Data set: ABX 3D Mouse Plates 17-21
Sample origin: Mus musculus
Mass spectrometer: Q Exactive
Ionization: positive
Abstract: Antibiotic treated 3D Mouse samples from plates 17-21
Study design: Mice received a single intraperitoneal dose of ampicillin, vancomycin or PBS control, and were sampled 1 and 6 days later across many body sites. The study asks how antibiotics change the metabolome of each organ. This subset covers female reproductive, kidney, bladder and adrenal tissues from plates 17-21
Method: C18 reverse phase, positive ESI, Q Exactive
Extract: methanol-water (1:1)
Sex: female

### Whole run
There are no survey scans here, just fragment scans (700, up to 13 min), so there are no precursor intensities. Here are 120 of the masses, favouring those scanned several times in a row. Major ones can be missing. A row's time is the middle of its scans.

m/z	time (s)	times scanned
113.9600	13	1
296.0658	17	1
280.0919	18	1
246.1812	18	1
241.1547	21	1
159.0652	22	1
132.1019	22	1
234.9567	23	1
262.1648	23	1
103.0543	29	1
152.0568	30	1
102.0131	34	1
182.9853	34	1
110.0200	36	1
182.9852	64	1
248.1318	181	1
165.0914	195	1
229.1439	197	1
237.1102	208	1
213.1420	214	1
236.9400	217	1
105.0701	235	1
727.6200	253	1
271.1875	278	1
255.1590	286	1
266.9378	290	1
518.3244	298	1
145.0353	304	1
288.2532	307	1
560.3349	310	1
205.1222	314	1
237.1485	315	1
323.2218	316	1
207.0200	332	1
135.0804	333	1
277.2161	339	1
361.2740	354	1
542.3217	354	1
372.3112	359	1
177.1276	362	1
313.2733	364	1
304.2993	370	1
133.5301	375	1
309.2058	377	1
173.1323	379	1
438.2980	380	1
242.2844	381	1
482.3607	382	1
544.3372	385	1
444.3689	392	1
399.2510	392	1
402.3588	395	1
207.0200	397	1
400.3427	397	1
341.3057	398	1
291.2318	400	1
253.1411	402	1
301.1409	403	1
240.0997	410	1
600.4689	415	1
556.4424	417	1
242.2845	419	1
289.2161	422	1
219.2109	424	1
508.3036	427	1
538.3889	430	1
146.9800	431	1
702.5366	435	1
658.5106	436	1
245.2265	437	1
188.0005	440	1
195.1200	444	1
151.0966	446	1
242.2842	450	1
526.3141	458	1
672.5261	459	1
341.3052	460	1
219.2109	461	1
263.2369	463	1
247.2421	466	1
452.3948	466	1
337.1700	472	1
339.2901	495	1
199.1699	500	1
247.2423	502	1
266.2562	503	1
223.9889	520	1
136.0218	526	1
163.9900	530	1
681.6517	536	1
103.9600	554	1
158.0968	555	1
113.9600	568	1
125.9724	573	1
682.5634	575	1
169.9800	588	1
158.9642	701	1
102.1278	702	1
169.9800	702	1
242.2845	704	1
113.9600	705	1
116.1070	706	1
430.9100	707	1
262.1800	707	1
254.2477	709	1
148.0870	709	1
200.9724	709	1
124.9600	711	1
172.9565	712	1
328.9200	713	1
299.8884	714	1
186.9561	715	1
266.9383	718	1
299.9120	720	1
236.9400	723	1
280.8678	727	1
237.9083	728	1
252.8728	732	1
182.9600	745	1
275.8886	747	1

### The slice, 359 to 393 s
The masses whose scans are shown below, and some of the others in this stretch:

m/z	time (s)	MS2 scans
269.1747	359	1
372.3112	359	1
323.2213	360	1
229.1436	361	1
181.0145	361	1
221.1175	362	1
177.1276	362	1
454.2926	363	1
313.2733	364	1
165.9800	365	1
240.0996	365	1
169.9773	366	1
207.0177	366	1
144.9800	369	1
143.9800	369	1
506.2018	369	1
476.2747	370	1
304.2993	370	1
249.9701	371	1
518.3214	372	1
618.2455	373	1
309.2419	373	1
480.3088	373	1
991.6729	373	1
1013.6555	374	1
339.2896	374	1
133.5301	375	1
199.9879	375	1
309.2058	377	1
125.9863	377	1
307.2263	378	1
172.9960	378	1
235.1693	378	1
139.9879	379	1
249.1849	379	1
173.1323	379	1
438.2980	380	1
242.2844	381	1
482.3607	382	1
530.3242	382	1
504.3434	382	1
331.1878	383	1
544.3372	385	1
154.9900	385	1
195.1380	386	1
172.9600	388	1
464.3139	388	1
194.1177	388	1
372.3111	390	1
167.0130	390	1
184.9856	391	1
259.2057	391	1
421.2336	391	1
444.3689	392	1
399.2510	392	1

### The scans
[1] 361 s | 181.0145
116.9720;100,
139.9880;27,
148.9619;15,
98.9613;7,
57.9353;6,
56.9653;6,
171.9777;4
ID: Reads as inorganic or metal-containing ion.

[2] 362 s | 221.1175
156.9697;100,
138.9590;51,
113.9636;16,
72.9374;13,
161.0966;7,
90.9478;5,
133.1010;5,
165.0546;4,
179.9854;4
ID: Ion C13H17O3+, likely [M+H]+ of C13H16O3; structure open. Some main peaks are unassigned, so the spectrum may be mixed.

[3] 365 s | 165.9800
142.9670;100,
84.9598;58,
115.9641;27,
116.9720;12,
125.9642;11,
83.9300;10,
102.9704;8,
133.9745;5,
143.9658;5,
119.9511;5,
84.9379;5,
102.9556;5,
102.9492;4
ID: Reads as inorganic or metal-containing ion.

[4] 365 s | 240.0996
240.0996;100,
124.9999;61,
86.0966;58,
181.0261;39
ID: Precursor loses C3H9N to 181.0261. Tentatively C[N+](C)(C)CCOP(=O)(O)OCCC=O or a related isomer (C8H19NO5P, [M]+). Likely class: Organic phosphoric acids and derivatives.

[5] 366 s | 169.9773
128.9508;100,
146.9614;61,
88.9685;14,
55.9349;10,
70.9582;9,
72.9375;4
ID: Reads as inorganic or metal-containing ion.

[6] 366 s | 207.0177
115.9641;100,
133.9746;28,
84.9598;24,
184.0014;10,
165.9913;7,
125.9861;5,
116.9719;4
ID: Reads as inorganic or metal-containing ion. A better scan would help confirm this.

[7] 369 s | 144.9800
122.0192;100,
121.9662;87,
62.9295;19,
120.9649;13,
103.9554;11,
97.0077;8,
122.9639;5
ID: Reads as inorganic or metal-containing ion.

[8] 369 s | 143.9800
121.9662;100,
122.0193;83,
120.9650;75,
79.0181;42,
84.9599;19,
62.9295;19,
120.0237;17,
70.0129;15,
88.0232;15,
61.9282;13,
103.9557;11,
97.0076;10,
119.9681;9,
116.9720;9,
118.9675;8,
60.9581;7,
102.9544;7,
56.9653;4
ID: Reads as inorganic or metal-containing ion.

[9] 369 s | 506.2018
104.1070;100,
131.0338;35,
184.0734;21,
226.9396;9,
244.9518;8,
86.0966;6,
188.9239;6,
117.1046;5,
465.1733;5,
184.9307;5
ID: Tentative composition C25H32NO10+. Another ion of the same compound would help confirm this.

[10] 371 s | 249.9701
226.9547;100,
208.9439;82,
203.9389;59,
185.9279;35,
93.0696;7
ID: Reads as inorganic or metal-containing ion.

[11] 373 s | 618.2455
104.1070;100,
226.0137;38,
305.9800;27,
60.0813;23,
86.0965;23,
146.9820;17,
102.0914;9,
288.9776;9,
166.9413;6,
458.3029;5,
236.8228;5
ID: No confident formula. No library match.

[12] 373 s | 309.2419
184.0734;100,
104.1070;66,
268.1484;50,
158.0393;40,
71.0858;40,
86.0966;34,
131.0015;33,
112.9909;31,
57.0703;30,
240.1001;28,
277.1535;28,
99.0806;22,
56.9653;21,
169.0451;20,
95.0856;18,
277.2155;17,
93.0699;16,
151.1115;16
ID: Precursor loses CH4O to 277.2155. No confident formula. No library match.

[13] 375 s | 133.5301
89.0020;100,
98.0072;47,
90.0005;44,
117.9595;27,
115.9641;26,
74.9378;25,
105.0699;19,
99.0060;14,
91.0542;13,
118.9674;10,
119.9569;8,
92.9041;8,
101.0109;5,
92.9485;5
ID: No confident formula. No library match.

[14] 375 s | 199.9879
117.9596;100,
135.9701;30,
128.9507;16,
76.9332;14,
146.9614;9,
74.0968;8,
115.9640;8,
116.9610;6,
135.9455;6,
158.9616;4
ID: Reads as inorganic or metal-containing ion.

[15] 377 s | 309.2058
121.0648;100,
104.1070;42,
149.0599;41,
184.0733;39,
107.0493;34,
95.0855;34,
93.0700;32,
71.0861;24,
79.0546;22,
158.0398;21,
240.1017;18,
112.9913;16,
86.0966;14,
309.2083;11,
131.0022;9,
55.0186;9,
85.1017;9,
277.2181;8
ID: No confident formula. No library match.

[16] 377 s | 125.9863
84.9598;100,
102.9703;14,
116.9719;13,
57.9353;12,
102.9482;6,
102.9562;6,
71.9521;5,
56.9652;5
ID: Reads as inorganic or metal-containing ion.

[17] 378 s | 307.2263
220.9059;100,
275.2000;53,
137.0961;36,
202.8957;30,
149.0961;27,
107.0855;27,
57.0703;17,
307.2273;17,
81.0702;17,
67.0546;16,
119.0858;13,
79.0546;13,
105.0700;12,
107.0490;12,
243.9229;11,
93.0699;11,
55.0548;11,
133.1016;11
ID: Precursor loses CH4O to 275.2000. Tentative composition C19H31O3+. A better scan would help confirm this.

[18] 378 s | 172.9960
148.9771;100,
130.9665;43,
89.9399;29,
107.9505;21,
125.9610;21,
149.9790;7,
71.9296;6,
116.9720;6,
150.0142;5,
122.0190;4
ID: Reads as inorganic or metal-containing ion.

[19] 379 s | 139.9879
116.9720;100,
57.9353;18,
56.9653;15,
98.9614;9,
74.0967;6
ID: Reads as inorganic or metal-containing ion.

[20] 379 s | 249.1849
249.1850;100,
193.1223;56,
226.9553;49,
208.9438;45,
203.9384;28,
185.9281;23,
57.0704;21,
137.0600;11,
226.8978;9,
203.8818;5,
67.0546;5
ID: Precursor loses C4H8 to 193.1223. [M+H]+ of C16H24O2, probably 3',5'-Bis(tert-butyl)-4'-hydroxyacetophenone, CC(=O)c1cc(C(C)(C)C)c(O)c(C(C)(C)C)c1.

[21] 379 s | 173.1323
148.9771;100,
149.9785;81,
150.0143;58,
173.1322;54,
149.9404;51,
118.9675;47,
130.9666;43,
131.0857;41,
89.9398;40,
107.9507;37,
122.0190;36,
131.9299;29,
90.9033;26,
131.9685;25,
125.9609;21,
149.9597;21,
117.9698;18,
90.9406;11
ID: Precursor loses C3H6 to 131.0857. Tentative composition C13H17+. A better scan would help confirm this. Some main peaks are unassigned, so the spectrum may be mixed.

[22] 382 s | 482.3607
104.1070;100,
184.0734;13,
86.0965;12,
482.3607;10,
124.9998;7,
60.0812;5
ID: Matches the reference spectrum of LPC O-16:0: C24H52NO6P, ion [M+H]+. Branching and the place of the chain on the backbone are not determined. Belongs to ether lysophosphatidylcholine.

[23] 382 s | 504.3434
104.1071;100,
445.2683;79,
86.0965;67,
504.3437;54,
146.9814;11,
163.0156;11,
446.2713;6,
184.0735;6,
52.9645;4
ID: Appears at about the same time as scan 22, and the two masses fit one molecule, C24H52NO6P, as [M+H]+ there and [M+Na]+ here. Tentatively the lipid LPC O-16:0 (C24H52NO6P, [M+Na]+).

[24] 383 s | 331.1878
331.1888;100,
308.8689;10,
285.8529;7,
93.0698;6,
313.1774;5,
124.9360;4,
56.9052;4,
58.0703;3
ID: Precursor loses H2O to 313.1774. Tentative composition C18H28NaO4+. A better scan would help confirm this.

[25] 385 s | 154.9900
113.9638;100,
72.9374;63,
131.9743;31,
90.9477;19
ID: Reads as inorganic or metal-containing ion.

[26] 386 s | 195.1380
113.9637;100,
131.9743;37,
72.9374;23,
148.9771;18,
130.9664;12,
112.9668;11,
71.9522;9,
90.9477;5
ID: Ion C12H19O2+, likely [M+H]+ of C12H18O2; structure open. Some main peaks are unassigned, so the spectrum may be mixed.

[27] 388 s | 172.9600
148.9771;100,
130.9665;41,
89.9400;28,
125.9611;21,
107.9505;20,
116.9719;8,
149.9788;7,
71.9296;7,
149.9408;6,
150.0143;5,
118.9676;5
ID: Reads as inorganic or metal-containing ion.

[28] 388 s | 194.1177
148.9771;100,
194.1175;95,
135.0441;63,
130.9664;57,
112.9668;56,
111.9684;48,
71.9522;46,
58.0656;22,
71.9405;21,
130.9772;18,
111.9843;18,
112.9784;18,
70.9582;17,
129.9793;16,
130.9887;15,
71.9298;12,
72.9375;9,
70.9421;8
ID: Precursor loses C3H9N to 135.0441. Ion formula C11H16NO2+; adduct and structure open. Some main peaks are unassigned, so the spectrum may be mixed.

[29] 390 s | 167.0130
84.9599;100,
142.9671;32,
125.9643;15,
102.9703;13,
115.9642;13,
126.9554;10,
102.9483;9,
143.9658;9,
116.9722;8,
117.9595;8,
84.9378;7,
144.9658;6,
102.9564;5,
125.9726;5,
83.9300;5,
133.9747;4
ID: Reads as inorganic or metal-containing ion.

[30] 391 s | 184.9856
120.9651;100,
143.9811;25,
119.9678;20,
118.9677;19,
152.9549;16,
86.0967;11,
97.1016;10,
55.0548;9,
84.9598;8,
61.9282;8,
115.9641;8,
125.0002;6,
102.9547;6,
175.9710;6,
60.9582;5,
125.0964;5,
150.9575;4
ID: Reads as inorganic or metal-containing ion.

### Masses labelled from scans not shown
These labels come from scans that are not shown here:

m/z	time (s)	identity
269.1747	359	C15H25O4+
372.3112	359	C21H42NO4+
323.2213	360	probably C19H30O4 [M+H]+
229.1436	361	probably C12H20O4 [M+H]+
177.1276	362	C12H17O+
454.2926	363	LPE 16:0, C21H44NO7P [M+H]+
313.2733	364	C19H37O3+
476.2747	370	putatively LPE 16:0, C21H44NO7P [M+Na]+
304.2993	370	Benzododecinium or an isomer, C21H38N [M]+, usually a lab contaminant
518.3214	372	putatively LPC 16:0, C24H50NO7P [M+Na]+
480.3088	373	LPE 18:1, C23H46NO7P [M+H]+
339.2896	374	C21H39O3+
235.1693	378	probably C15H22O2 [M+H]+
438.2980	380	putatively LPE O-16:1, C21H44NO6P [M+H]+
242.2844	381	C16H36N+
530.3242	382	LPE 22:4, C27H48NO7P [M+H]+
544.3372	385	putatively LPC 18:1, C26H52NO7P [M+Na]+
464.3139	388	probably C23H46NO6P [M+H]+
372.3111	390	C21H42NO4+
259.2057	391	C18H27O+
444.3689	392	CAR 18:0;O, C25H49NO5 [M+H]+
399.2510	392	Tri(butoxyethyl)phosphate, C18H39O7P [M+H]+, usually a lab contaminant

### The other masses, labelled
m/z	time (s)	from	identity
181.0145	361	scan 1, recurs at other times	probably an inorganic or metal-containing ion (perhaps background, or a peak's tail)
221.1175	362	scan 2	probably C13H16O3 [M+H]+ (the spectrum may be mixed)
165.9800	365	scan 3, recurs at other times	probably an inorganic or metal-containing ion (perhaps background, or a peak's tail)
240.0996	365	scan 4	tentatively C[N+](C)(C)CCOP(=O)(O)OCCC=O or an isomer, C8H19NO5P [M]+
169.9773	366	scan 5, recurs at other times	probably an inorganic or metal-containing ion (perhaps background, or a peak's tail)
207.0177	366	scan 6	probably an inorganic or metal-containing ion
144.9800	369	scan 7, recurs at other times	probably an inorganic or metal-containing ion (perhaps background, or a peak's tail)
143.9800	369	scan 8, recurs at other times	probably an inorganic or metal-containing ion (perhaps background, or a peak's tail)
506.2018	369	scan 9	tentatively C25H32NO10+
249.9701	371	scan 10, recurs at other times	probably an inorganic or metal-containing ion (perhaps background, or a peak's tail)
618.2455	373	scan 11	unknown
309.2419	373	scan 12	unknown
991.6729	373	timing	probably [2M+H]+ of the molecule that gives 518.3214 (putatively LPC 16:0)
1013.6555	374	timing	probably [2M+Na]+ of the molecule that gives 518.3214 (putatively LPC 16:0)
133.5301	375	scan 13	unknown
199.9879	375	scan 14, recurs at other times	probably an inorganic or metal-containing ion (perhaps background, or a peak's tail)
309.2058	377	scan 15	unknown
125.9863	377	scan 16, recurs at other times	probably an inorganic or metal-containing ion (perhaps background, or a peak's tail)
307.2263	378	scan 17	tentatively C19H31O3+
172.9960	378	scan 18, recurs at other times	probably an inorganic or metal-containing ion (perhaps background, or a peak's tail)
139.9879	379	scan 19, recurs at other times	probably an inorganic or metal-containing ion (perhaps background, or a peak's tail)
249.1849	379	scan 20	likely 3',5'-Bis(tert-butyl)-4'-hydroxyacetophenone, C16H24O2 [M+H]+, usually a lab contaminant
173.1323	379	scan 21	tentatively C13H17+ (the spectrum may be mixed)
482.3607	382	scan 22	putatively LPC O-16:0, C24H52NO6P [M+H]+
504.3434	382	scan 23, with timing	probably [M+Na]+ of the molecule that gives 482.3607 (putatively LPC O-16:0)
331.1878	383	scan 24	tentatively C18H28NaO4+
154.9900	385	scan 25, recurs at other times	probably an inorganic or metal-containing ion (perhaps background, or a peak's tail)
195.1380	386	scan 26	probably C12H18O2 [M+H]+ (the spectrum may be mixed)
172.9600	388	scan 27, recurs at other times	probably an inorganic or metal-containing ion (perhaps background, or a peak's tail)
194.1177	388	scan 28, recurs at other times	probably C11H16NO2+ (the spectrum may be mixed) (perhaps background, or a peak's tail)
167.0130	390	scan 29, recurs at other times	probably an inorganic or metal-containing ion (perhaps background, or a peak's tail)
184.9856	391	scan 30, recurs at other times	probably an inorganic or metal-containing ion (perhaps background, or a peak's tail)
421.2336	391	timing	probably [M+Na]+ of the molecule that gives 399.2510 (Tri(butoxyethyl)phosphate), usually a lab contaminant

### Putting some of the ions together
- At 372 s, 3 masses probably come from one molecule, putatively LPC 16:0 (C24H50NO7P): 518.3214 [M+Na]+, 991.6729 [2M+H]+ and 1013.6555 [2M+Na]+.
- At 382 s, 2 masses probably come from one molecule, putatively LPC O-16:0 (C24H52NO6P): 482.3607 [M+H]+ and 504.3434 [M+Na]+.
- At 392 s, 2 masses probably come from one molecule, Tri(butoxyethyl)phosphate (C18H39O7P), usually a lab contaminant: 399.2510 [M+H]+ and 421.2336 [M+Na]+.